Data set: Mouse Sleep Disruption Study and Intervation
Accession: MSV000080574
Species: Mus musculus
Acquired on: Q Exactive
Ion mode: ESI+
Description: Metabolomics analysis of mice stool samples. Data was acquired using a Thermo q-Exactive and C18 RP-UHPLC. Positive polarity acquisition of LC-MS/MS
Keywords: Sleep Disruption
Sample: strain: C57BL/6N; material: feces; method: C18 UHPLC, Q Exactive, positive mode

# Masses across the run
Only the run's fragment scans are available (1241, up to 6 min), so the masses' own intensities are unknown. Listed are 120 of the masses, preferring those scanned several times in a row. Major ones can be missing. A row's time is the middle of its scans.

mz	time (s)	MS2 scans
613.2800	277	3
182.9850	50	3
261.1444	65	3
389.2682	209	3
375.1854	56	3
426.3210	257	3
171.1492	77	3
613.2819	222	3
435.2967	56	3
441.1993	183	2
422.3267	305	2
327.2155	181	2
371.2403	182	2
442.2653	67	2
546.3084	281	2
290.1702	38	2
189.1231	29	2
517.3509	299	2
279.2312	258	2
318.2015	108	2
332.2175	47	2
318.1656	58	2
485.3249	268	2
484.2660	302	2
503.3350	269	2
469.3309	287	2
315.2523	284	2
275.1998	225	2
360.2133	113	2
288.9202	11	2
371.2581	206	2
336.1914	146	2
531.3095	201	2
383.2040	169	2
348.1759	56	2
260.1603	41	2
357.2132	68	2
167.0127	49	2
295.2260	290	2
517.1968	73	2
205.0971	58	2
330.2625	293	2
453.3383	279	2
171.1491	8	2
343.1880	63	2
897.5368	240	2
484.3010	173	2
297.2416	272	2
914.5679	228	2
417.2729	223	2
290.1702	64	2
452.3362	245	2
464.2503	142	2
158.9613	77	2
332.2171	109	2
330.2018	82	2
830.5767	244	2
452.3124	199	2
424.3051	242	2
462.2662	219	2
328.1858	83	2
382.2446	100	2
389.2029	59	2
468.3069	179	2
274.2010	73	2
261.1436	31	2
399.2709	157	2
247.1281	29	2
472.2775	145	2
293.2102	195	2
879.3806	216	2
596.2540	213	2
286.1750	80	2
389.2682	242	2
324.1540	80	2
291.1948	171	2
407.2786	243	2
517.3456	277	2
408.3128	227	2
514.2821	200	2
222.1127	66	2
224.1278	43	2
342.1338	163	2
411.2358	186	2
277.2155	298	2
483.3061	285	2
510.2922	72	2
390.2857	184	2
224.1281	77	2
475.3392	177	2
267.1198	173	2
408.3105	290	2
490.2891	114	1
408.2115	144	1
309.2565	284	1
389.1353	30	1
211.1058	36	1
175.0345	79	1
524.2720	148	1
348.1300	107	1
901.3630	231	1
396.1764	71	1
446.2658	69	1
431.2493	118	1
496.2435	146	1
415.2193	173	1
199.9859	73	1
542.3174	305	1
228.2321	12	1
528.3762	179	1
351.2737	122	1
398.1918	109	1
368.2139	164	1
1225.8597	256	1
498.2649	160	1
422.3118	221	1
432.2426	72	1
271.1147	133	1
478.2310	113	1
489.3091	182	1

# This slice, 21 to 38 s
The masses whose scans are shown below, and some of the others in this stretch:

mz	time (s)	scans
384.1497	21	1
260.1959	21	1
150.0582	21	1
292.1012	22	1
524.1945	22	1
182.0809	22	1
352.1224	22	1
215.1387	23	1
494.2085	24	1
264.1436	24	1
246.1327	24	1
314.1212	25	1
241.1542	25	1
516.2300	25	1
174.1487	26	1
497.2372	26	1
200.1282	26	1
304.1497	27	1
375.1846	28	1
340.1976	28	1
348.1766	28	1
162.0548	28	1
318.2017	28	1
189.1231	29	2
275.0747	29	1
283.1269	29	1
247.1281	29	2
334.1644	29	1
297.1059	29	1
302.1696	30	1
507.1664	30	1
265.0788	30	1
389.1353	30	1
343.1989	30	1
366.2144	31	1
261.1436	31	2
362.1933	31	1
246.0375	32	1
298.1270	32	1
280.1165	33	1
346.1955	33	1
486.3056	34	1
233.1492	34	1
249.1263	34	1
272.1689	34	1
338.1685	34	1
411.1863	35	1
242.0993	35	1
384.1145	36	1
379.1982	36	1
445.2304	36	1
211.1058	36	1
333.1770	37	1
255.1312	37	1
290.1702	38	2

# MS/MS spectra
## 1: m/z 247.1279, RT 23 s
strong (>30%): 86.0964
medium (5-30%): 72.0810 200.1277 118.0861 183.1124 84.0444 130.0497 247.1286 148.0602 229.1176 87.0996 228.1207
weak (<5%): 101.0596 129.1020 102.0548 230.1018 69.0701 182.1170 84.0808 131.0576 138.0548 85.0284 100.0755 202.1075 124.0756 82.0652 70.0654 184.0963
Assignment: [M+H]+ of C10H18N2O5; a weak lead is aspartylleucine, CC(C)CC(NC(=O)C(N)CC(=O)O)C(=O)O or something close to it. Class: Carboxylic acids and derivatives.
Peak formulas, by exact mass:
247.1286 C10H19N2O5+ (precursor)
230.1018 C10H16NO5+ loss of NH3
229.1176 C10H17N2O4+ loss of H2O
183.1124 C9H15N2O2+ loss of CH2O2 + H2O
148.0602 C5H10NO4+ loss of C5H9NO
130.0497 C5H8NO3+ loss of C5H11NO2
129.1020 C6H13N2O+ loss of C4H6O4
118.0861 C5H12NO2+ loss of C5H7NO3
102.0548 C4H8NO2+ loss of C6H11NO3
101.0596 C5H9O2+ loss of C5H10N2O3
86.0964 C5H12N+ loss of C5H7NO5
84.0444 C4H6NO+ loss of C6H13NO4
72.0810 C4H10N+ loss of C6H9NO5

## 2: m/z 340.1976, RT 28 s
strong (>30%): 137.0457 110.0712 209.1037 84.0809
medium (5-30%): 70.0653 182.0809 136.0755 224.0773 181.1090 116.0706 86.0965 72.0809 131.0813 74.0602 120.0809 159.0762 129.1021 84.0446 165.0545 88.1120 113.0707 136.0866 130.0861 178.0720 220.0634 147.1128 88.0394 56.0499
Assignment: Ion C15H26N5O4+, likely [M+H]+ of C15H25N5O4; structure open. Class: Polypeptides. A better scan would help confirm this.
Peak formulas, by exact mass:
224.0773 C8H10N5O3+ loss of C7H16O
209.1037 C9H13N4O2+ loss of C6H13NO2
182.0809 C9H12NO3+ loss of C6H14N4O
181.1090 C8H13N4O+ loss of C7H13NO3
178.0720 C7H8N5O+ loss of C8H18O3
165.0545 C9H9O3+ loss of C6H17N5O
159.0762 C6H11N2O3+ loss of C9H15N3O
147.1128 C6H15N2O2+ loss of C9H11N3O2
137.0457 C5H5N4O+
136.0866 C7H10N3+
136.0755 C8H10NO+
131.0813 C5H11N2O2+
130.0861 C6H12NO2+
129.1021 C6H13N2O+
120.0809 C8H10N+
116.0706 C5H10NO2+
113.0707 C5H9N2O+
110.0712 C5H8N3+
88.1120 C5H14N+
88.0394 C3H6NO2+
86.0965 C5H12N+
84.0809 C5H10N+
84.0446 C4H6NO+
74.0602 C3H8NO+
72.0809 C4H10N+
70.0653 C4H8N+
56.0499 C3H6N+

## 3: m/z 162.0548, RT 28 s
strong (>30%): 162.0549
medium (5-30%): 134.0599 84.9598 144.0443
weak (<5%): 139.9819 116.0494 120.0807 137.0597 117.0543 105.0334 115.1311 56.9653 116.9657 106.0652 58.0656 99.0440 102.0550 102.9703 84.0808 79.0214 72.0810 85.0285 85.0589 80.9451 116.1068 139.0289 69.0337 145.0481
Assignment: Ion C9H8NO2+, likely [M+H]+ of C9H7NO2; structure open.

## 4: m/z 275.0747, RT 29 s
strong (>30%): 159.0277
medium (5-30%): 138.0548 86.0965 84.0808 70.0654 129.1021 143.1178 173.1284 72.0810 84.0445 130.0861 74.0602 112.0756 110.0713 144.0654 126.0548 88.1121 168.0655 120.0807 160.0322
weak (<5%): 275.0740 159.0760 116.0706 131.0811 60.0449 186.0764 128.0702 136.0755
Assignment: [M+Na]+ of C10H12N4O4; best candidate, uncertain: Deoxyinosine, O=c1[nH]cnc2c1ncn2C1CC(O)C(CO)O1. Class: Purine nucleosides.
Peak formulas, by exact mass:
275.0740 C10H12N4NaO4+ (precursor)
168.0655 C8H10NO3+ loss of C2H2N3NaO
159.0760 C6H11N2O3+ loss of C4HN2NaO
159.0277 C5H4N4NaO+ loss of C5H8O3
144.0654 C6H10NO3+ loss of C4H2N3NaO
138.0548 C7H8NO2+ loss of C3H4N3NaO2
126.0548 C6H8NO2+ loss of C4H4N3NaO2
120.0807 C8H10N+ loss of C2H2N3NaO4
112.0756 C6H10NO+ loss of C4H2N3NaO3
110.0713 C5H8N3+ loss of C5H4NNaO4
84.0808 C5H10N+ loss of C5H2N3NaO4
84.0445 C4H6NO+ loss of C6H6N3NaO3
74.0602 C3H8NO+
72.0810 C4H10N+
70.0654 C4H8N+
Structure candidates for C10H12N4O4 [M+Na]+, most likely first:
Deoxyinosine, O=c1[nH]cnc2c1ncn2C1CC(O)C(CO)O1 (69%)
not listed (31%)

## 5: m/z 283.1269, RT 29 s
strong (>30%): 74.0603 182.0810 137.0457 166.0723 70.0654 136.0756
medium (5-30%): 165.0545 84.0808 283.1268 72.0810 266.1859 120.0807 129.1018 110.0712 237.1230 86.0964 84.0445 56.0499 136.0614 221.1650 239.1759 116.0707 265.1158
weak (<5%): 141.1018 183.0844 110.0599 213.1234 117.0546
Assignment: [M+H]+ of C13H18N2O5; probably Thr-Tyr, CC(O)C(N)C(=O)NC(Cc1ccc(O)cc1)C(=O)O or a near isomer. Class: Carboxylic acids and derivatives.
Peak formulas, by exact mass:
283.1268 C13H19N2O5+ (precursor)
237.1230 C12H17N2O3+ loss of CH2O2
213.1234 C10H17N2O3+ loss of C3H2O2
182.0810 C9H12NO3+ loss of C4H7NO2
165.0545 C9H9O3+ loss of C4H10N2O2
141.1018 C7H13N2O+ loss of C6H6O4
136.0756 C8H10NO+ loss of C5H9NO4
129.1018 C6H13N2O+ loss of C7H6O4
120.0807 C8H10N+ loss of C5H9NO5
117.0546 C5H9O3+ loss of C8H10N2O2
116.0707 C5H10NO2+ loss of C8H9NO3
110.0599 C6H8NO+ loss of C7H11NO4
86.0964 C5H12N+ loss of C8H7NO5
84.0808 C5H10N+ loss of C8H9NO5
84.0445 C4H6NO+ loss of C9H13NO4
74.0603 C3H8NO+
72.0810 C4H10N+
70.0654 C4H8N+
56.0499 C3H6N+

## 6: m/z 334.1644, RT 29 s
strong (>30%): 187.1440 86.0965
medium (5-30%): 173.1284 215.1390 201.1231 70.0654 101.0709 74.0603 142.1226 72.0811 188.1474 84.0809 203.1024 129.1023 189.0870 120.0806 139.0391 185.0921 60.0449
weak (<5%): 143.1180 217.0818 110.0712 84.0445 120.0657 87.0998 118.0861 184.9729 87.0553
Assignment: By mass alone: 142.1226 C8H16NO+, 139.0391 C7H7O3+, 129.1023 C6H13N2O+, 120.0806 C8H10N+, 101.0709 C4H9N2O+, 86.0965 C5H12N+, 84.0809 C5H10N+, 74.0603 C3H8NO+, 72.0811 C4H10N+, 70.0654 C4H8N+, 60.0449 C2H6NO+. Possible markers: 86.0965 (leucine or isoleucine immonium), 70.0654 (proline immonium).

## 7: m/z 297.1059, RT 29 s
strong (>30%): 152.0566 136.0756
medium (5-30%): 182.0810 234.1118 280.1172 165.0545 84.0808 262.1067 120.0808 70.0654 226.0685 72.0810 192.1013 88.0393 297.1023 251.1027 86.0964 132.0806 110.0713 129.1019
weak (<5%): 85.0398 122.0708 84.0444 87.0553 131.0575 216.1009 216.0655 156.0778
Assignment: Ion formula probably C11H18N2NaO6+. A better scan would help confirm this.

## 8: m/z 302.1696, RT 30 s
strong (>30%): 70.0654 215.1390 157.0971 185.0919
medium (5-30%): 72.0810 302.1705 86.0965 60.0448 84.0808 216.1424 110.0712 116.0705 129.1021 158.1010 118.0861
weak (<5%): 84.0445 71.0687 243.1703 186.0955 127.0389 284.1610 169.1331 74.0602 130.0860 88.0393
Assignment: [M+H]+ of C13H23N3O5; probably Ser-Pro-Val, CC(C)C(NC(=O)C1CCCN1C(=O)C(N)CO)C(=O)O or a near isomer. Class: Carboxylic acids and derivatives.
Peak formulas, by exact mass:
302.1705 C13H24N3O5+ (precursor)
215.1390 C10H19N2O3+ loss of C3H5NO2
185.0919 C8H13N2O3+ loss of C5H11NO2
157.0971 C7H13N2O2+ loss of C6H11NO3
129.1021 C6H13N2O+ loss of C7H11NO4
118.0861 C5H12NO2+ loss of C8H12N2O3
116.0705 C5H10NO2+ loss of C8H14N2O3
110.0712 C5H8N3+ loss of C8H16O5
86.0965 C5H12N+
84.0808 C5H10N+
84.0445 C4H6NO+
72.0810 C4H10N+
70.0654 C4H8N+
60.0448 C2H6NO+

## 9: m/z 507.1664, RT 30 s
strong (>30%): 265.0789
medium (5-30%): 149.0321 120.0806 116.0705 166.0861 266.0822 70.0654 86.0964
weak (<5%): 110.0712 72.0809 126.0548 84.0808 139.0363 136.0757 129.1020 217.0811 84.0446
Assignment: [2M+Na]+ of C10H14N2O5; best candidate, uncertain: Thymidine, Cc1cn(C2CC(O)C(CO)O2)c(=O)[nH]c1=O. Another ion of the same compound would help confirm this.
Peak formulas, by exact mass:
166.0861 C9H12NO2+
149.0321 C5H6N2NaO2+
120.0806 C8H10N+
116.0705 C5H10NO2+
86.0964 C5H12N+
70.0654 C4H8N+

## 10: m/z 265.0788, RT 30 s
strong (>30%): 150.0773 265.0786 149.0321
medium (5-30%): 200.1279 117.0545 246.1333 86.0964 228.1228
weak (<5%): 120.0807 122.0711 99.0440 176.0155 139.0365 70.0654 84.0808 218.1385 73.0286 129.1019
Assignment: Elutes with scan 9, and together they fit one molecule, C10H14N2O5, as [2M+Na]+ there and [M+Na]+ here. That would make the ion C10H14N2NaO5+.

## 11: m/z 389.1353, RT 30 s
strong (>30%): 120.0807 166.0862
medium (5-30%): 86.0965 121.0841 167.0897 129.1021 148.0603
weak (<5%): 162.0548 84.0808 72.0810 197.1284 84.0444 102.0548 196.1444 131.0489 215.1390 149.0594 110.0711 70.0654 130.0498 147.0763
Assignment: By mass alone: 120.0807 C8H10N+, 86.0965 C5H12N+. Possible markers: 120.0807 (phenylalanine immonium).

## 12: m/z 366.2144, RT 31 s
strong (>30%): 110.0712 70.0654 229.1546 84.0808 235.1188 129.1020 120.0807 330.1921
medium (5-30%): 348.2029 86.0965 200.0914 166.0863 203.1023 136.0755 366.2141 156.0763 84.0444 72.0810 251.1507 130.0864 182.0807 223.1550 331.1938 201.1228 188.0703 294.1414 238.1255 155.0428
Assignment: [M+H]+ of C17H27N5O4; a weak lead is CC(C)CC(N)C(=O)NC(Cc1cnc[nH]1)C(=O)N1CCCC1C(=O)O or something close to it. A better scan would help confirm this.
Peak formulas, by exact mass:
366.2141 C17H28N5O4+ (precursor)
348.2029 C17H26N5O3+ loss of H2O
330.1921 C17H24N5O2+ loss of 2 H2O
251.1507 C12H19N4O2+ loss of C5H9NO2
235.1188 C11H15N4O2+ loss of C6H13NO2
229.1546 C11H21N2O3+ loss of C6H7N3O
223.1550 C11H19N4O+ loss of C6H9NO3
203.1023 C8H15N2O4+ loss of C9H13N3
201.1228 C9H17N2O3+ loss of C8H11N3O
200.0914 C9H14NO4+ loss of C8H14N4
188.0703 C11H10NO2+ loss of C6H18N4O2
182.0807 C9H12NO3+ loss of C8H16N4O
166.0863 C9H12NO2+
156.0763 C6H10N3O2+
136.0755 C8H10NO+
130.0864 C6H12NO2+
129.1020 C6H13N2O+
120.0807 C8H10N+
110.0712 C5H8N3+
86.0965 C5H12N+
84.0808 C5H10N+
84.0444 C4H6NO+
72.0810 C4H10N+
70.0654 C4H8N+
Structure candidates for C17H27N5O4 [M+H]+, most likely first:
CC(C)CC(N)C(=O)NC(Cc1cnc[nH]1)C(=O)N1CCCC1C(=O)O (4%)
CC(C)CC(NC(=O)C(N)Cc1cnc[nH]1)C(=O)N1CCCC1C(=O)O (3%)
CCC(C)C(NC(=O)C(N)Cc1cnc[nH]1)C(=O)N1CCCC1C(=O)O (3%)
not listed (90%)

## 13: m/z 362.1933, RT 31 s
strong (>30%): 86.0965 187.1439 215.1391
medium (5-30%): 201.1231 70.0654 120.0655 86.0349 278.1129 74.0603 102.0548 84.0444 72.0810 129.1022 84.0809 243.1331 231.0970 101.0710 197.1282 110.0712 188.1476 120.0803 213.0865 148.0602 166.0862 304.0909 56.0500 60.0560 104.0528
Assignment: Ion C15H28N3O7+, likely [M+H]+ of C15H27N3O7; structure open. Class: Polypeptides.
Peak formulas, by exact mass:
278.1129 C13H16N3O4+
243.1331 C11H19N2O4+ loss of C4H9NO3
231.0970 C9H15N2O5+ loss of C6H13NO2
215.1391 C10H19N2O3+ loss of C5H9NO4
213.0865 C9H13N2O4+ loss of C6H15NO3
201.1231 C9H17N2O3+ loss of C6H11NO4
197.1282 C10H17N2O2+ loss of C5H11NO5
187.1439 C9H19N2O2+ loss of C6H9NO5
166.0862 C9H12NO2+ loss of C6H16N2O5
148.0602 C5H10NO4+
129.1022 C6H13N2O+
120.0803 C8H10N+
120.0655 C4H10NO3+
110.0712 C5H8N3+
102.0548 C4H8NO2+
101.0710 C4H9N2O+
86.0965 C5H12N+
84.0809 C5H10N+
84.0444 C4H6NO+
74.0603 C3H8NO+
72.0810 C4H10N+
70.0654 C4H8N+
56.0500 C3H6N+
Structure candidates for C15H27N3O7 [M+H]+, most likely first:
Leu-Glu-Thr, CC(C)CC(N)C(=O)NC(CCC(=O)O)C(=O)NC(C(=O)O)C(C)O (9%)
Ile-Glu-Thr, CCC(C)C(N)C(=O)NC(CCC(=O)O)C(=O)NC(C(=O)O)C(C)O (5%)
Leu-Thr-Glu, CC(C)CC(N)C(=O)NC(C(=O)NC(CCC(=O)O)C(=O)O)C(C)O (4%)
not listed (82%)

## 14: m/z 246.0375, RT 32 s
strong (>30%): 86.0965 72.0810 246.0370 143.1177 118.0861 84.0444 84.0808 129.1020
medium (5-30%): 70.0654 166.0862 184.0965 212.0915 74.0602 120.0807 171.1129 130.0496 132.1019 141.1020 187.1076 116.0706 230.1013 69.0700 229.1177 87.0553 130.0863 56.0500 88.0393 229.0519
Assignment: The ion is C10H9NNaO5+. Another ion of the same compound would help confirm this. Some main peaks are unassigned, so the spectrum may be mixed.

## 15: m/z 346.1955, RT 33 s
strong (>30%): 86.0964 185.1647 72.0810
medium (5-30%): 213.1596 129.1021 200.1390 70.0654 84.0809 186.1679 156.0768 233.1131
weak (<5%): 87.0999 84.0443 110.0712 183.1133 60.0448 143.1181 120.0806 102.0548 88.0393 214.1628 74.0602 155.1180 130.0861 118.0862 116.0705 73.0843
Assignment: Ion C15H28N3O6+, likely [M+H]+ of C15H27N3O6; structure open. Class: Polypeptides.
Peak formulas, by exact mass:
233.1131 C9H17N2O5+ loss of C6H11NO
213.1596 C11H21N2O2+ loss of C4H7NO4
200.1390 C9H18N3O2+ loss of C6H10O4
185.1647 C10H21N2O+ loss of C5H7NO5
156.0768 C6H10N3O2+ loss of C9H18O4
129.1021 C6H13N2O+
110.0712 C5H8N3+
86.0964 C5H12N+
84.0809 C5H10N+
84.0443 C4H6NO+
72.0810 C4H10N+
70.0654 C4H8N+
Structure candidates for C15H27N3O6 [M+H]+, most likely first:
Val-Leu-Asp, CC(C)CC(NC(=O)C(N)C(C)C)C(=O)NC(CC(=O)O)C(=O)O (11%)
Val-Ile-Asp, CCC(C)C(NC(=O)C(N)C(C)C)C(=O)NC(CC(=O)O)C(=O)O (5%)
Leu-Val-Asp, CC(C)CC(N)C(=O)NC(C(=O)NC(CC(=O)O)C(=O)O)C(C)C (3%)
not listed (81%)

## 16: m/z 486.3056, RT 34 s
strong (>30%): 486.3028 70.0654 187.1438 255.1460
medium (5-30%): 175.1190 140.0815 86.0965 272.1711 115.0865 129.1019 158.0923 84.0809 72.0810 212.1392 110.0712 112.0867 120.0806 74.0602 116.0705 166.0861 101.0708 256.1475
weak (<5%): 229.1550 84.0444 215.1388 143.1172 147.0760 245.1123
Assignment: Ion C21H40N7O6+, likely [M+H]+ of C21H39N7O6; structure open. Class: Polypeptides.
Peak formulas, by exact mass:
486.3028 C21H40N7O6+ (precursor)
272.1711 C11H22N5O3+
255.1460 C11H19N4O3+
212.1392 C10H18N3O2+
187.1438 C9H19N2O2+
175.1190 C6H15N4O2+
166.0861 C9H12NO2+
158.0923 C6H12N3O2+
140.0815 C6H10N3O+
129.1019 C6H13N2O+
120.0806 C8H10N+
116.0705 C5H10NO2+
115.0865 C5H11N2O+
112.0867 C5H10N3+
110.0712 C5H8N3+
101.0708 C4H9N2O+
86.0965 C5H12N+
84.0809 C5H10N+
74.0602 C3H8NO+
72.0810 C4H10N+
70.0654 C4H8N+

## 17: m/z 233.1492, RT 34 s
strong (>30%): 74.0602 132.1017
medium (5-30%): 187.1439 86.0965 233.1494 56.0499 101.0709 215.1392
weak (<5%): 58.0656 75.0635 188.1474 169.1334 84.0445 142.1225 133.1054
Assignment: Ion C10H21N2O4+, likely [M+H]+ of C10H20N2O4; structure open. Class: Carboxylic acids and derivatives.
Peak formulas, by exact mass:
233.1494 C10H21N2O4+ (precursor)
215.1392 C10H19N2O3+ loss of H2O
187.1439 C9H19N2O2+ loss of CH2O2
132.1017 C6H14NO2+ loss of C4H7NO2
101.0709 C4H9N2O+ loss of C6H12O3
86.0965 C5H12N+ loss of C5H9NO4
74.0602 C3H8NO+ loss of C7H13NO3
58.0656 C3H8N+ loss of C7H13NO4
56.0499 C3H6N+ loss of C7H15NO4

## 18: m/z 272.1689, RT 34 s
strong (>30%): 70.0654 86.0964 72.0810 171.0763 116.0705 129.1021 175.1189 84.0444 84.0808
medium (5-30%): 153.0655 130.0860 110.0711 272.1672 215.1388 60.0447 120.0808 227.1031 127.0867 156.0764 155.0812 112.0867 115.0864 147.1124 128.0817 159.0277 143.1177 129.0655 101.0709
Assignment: By mass alone: 147.1124 C6H15N2O2+, 116.0705 C5H10NO2+, 115.0864 C5H11N2O+, 101.0709 C4H9N2O+, 86.0964 C5H12N+, 84.0808 C5H10N+, 84.0444 C4H6NO+, 72.0810 C4H10N+, 70.0654 C4H8N+, 60.0447 C2H6NO+. Possible markers: 86.0964 (leucine or isoleucine immonium), 84.0808 (lysine or pipecolate immonium), 84.0444 (glutamate or glutamine fragment).

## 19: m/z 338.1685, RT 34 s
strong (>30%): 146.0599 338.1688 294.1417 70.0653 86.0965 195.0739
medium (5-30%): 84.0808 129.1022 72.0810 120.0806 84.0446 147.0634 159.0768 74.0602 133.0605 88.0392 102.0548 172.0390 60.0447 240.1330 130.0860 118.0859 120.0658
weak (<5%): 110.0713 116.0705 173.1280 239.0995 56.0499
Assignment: Ion formula probably C16H24N3O5+. A better scan would help confirm this.
Peak formulas, by exact mass:
338.1688 C16H24N3O5+ (precursor)
240.1330 C11H18N3O3+ loss of C5H6O2
172.0390 C10H6NO2+
159.0768 C6H11N2O3+ loss of C10H13NO2
146.0599 C9H8NO+ loss of C7H16N2O4
133.0605 C4H9N2O3+
130.0860 C6H12NO2+
129.1022 C6H13N2O+
120.0806 C8H10N+
120.0658 C4H10NO3+
118.0859 C5H12NO2+
102.0548 C4H8NO2+
88.0392 C3H6NO2+
86.0965 C5H12N+
84.0808 C5H10N+
84.0446 C4H6NO+
74.0602 C3H8NO+
72.0810 C4H10N+
70.0653 C4H8N+
60.0447 C2H6NO+

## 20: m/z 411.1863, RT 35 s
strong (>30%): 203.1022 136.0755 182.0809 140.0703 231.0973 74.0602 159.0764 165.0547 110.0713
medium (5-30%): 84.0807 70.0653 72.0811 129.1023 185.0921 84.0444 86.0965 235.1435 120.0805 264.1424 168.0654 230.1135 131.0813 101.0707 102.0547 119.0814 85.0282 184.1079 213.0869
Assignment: By mass alone: 159.0764 C6H11N2O3+, 131.0813 C5H11N2O2+, 129.1023 C6H13N2O+, 120.0805 C8H10N+, 119.0814 C4H11N2O2+, 102.0547 C4H8NO2+, 101.0707 C4H9N2O+, 86.0965 C5H12N+, 85.0282 C4H5O2+, 84.0807 C5H10N+, 84.0444 C4H6NO+, 74.0602 C3H8NO+, 72.0811 C4H10N+, 70.0653 C4H8N+. Possible markers: 120.0805 (phenylalanine immonium), 86.0965 (leucine or isoleucine immonium), 84.0807 (lysine or pipecolate immonium). Formula candidates: C18H27N4O7+ 0.42.

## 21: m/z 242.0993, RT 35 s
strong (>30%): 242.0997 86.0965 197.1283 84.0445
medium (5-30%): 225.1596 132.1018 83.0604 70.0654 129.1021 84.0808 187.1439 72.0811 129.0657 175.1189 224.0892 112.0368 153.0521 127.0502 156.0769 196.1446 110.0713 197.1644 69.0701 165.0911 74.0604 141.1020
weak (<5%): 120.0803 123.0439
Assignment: [M+Na]+ of C9H17NO5, probably pantothenic acid, CC(C)(CO)C(O)C(=O)NCCC(=O)O.
Peak formulas, by exact mass:
242.0997 C9H17NNaO5+ (precursor)
224.0892 C9H15NNaO4+ loss of H2O
153.0521 C6H10NaO3+ loss of C3H7NO2
132.1018 C6H14NO2+ loss of C3H3NaO3
123.0439 C7H7O2+
120.0803 C8H10N+
112.0368 C3H7NNaO2+ loss of C6H10O3
86.0965 C5H12N+ loss of C4H5NaO5
84.0808 C5H10N+ loss of C4H7NaO5
84.0445 C4H6NO+ loss of C5H11NaO4
74.0604 C3H8NO+ loss of C6H9NaO4
72.0811 C4H10N+ loss of C5H7NaO5
70.0654 C4H8N+ loss of C5H9NaO5
69.0701 C5H9+ loss of C4H8NNaO5
Structure candidates for C9H17NO5 [M+Na]+, most likely first:
pantothenic acid, CC(C)(CO)C(O)C(=O)NCCC(=O)O (72%)
not listed (28%)

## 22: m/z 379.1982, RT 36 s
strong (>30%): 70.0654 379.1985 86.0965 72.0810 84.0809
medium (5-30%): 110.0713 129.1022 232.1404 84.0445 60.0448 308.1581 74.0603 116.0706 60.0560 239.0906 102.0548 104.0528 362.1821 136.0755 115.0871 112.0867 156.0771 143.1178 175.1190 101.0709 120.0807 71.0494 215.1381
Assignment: By mass alone: 143.1178 C7H15N2O+, 129.1022 C6H13N2O+, 120.0807 C8H10N+, 116.0706 C5H10NO2+, 115.0871 C5H11N2O+, 112.0867 C5H10N3+, 102.0548 C4H8NO2+, 101.0709 C4H9N2O+, 86.0965 C5H12N+, 84.0809 C5H10N+, 84.0445 C4H6NO+, 74.0603 C3H8NO+, 72.0810 C4H10N+, 71.0494 C4H7O+, 70.0654 C4H8N+, 60.0448 C2H6NO+. Possible markers: 86.0965 (leucine or isoleucine immonium), 84.0809 (lysine or pipecolate immonium), 84.0445 (glutamate or glutamine fragment).

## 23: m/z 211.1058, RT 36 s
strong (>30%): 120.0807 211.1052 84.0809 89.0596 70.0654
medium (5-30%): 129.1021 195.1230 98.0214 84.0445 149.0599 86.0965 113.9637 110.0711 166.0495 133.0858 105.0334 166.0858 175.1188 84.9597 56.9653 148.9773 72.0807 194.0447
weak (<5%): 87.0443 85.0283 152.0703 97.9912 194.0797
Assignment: Ion C8H16N2NaO3+, likely [M+Na]+ of C8H16N2O3; structure open. Class: Carboxylic acids and derivatives.
Peak formulas, by exact mass:
211.1052 C8H16N2NaO3+ (precursor)
152.0703 C8H10NO2+
133.0858 C6H13O3+ loss of C2H3N2Na
129.1021 C6H13N2O+ loss of C2H3NaO2
120.0807 C8H10N+
105.0334 C7H5O+
98.0214 C2H5NNaO2+ loss of C6H11NO
89.0596 C4H9O2+ loss of C4H7N2NaO
87.0443 C4H7O2+ loss of C4H9N2NaO
86.0965 C5H12N+ loss of C3H4NNaO3
85.0283 C4H5O2+ loss of C4H11N2NaO
84.0809 C5H10N+ loss of C3H6NNaO3
84.0445 C4H6NO+ loss of C4H10NNaO2
72.0807 C4H10N+ loss of C4H6NNaO3
70.0654 C4H8N+ loss of C4H8NNaO3

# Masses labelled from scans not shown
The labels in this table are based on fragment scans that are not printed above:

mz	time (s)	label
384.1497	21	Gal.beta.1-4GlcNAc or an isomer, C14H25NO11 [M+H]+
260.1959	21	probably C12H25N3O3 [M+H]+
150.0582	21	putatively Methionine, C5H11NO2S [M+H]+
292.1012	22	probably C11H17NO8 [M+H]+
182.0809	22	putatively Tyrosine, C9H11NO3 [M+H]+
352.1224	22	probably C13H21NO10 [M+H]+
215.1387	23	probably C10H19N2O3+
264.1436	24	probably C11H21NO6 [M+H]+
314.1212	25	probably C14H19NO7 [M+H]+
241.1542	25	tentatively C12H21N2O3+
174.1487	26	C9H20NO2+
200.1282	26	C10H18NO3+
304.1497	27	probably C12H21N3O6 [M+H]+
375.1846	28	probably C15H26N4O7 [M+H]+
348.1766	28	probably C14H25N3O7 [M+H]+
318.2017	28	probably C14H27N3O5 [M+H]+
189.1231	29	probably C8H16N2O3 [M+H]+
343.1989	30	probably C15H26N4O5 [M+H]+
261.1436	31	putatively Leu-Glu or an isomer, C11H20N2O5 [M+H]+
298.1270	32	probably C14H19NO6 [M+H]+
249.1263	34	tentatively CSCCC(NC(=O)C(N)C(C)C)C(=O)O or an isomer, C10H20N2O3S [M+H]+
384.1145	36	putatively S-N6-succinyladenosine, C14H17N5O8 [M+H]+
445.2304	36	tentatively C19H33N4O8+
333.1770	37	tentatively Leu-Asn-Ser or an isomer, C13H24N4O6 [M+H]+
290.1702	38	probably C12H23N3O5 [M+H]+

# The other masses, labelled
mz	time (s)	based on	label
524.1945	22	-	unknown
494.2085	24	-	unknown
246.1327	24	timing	probably [M+H-H2O]+ of the molecule that gives 264.1436 (C11H21NO6)
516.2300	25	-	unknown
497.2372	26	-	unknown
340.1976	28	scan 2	probably C15H25N5O4 [M+H]+
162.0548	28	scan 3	probably C9H7NO2 [M+H]+
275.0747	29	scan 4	tentatively Deoxyinosine, C10H12N4O4 [M+Na]+
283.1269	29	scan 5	likely Thr-Tyr or an isomer, C13H18N2O5 [M+H]+
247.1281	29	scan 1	tentatively aspartylleucine or an isomer, C10H18N2O5 [M+H]+
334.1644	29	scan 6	unknown
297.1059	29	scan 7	tentatively C11H18N2NaO6+
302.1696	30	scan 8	likely Ser-Pro-Val or an isomer, C13H23N3O5 [M+H]+
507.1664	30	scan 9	tentatively Thymidine, C10H14N2O5 [2M+Na]+
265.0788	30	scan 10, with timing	probably [M+Na]+ of the molecule that gives 507.1664 (tentatively Thymidine)
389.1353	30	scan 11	unknown
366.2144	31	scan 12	tentatively CC(C)CC(N)C(=O)NC(Cc1cnc[nH]1)C(=O)N1CCCC1C(=O)O or an isomer, C17H27N5O4 [M+H]+
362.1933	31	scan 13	probably C15H27N3O7 [M+H]+
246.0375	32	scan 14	probably C10H9NNaO5+ (the spectrum may be mixed)
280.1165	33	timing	probably [M+H-H2O]+ of the molecule that gives 298.1270 (C14H19NO6)
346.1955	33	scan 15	probably C15H27N3O6 [M+H]+
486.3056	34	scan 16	probably C21H39N7O6 [M+H]+
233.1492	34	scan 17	probably C10H20N2O4 [M+H]+
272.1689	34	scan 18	unknown
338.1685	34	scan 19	tentatively C16H24N3O5+
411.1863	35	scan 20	unknown
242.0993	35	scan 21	likely pantothenic acid, C9H17NO5 [M+Na]+
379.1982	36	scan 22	unknown
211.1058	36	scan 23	probably C8H16N2O3 [M+Na]+
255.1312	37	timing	probably [M+Na]+ of the molecule that gives 233.1492 (C10H20N2O4)

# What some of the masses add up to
- At 24 s, 2 masses probably come from one molecule, C11H21NO6: 264.1436 [M+H]+ and 246.1327 [M+H-H2O]+.
- At 30 s, 2 masses probably come from one molecule, tentatively Thymidine (C10H14N2O5): 507.1664 [2M+Na]+ and 265.0788 [M+Na]+.
- At 32 s, 2 masses probably come from one molecule, C14H19NO6: 298.1270 [M+H]+ and 280.1165 [M+H-H2O]+.
- At 34 s, 2 masses probably come from one molecule, C10H20N2O4: 233.1492 [M+H]+ and 255.1312 [M+Na]+.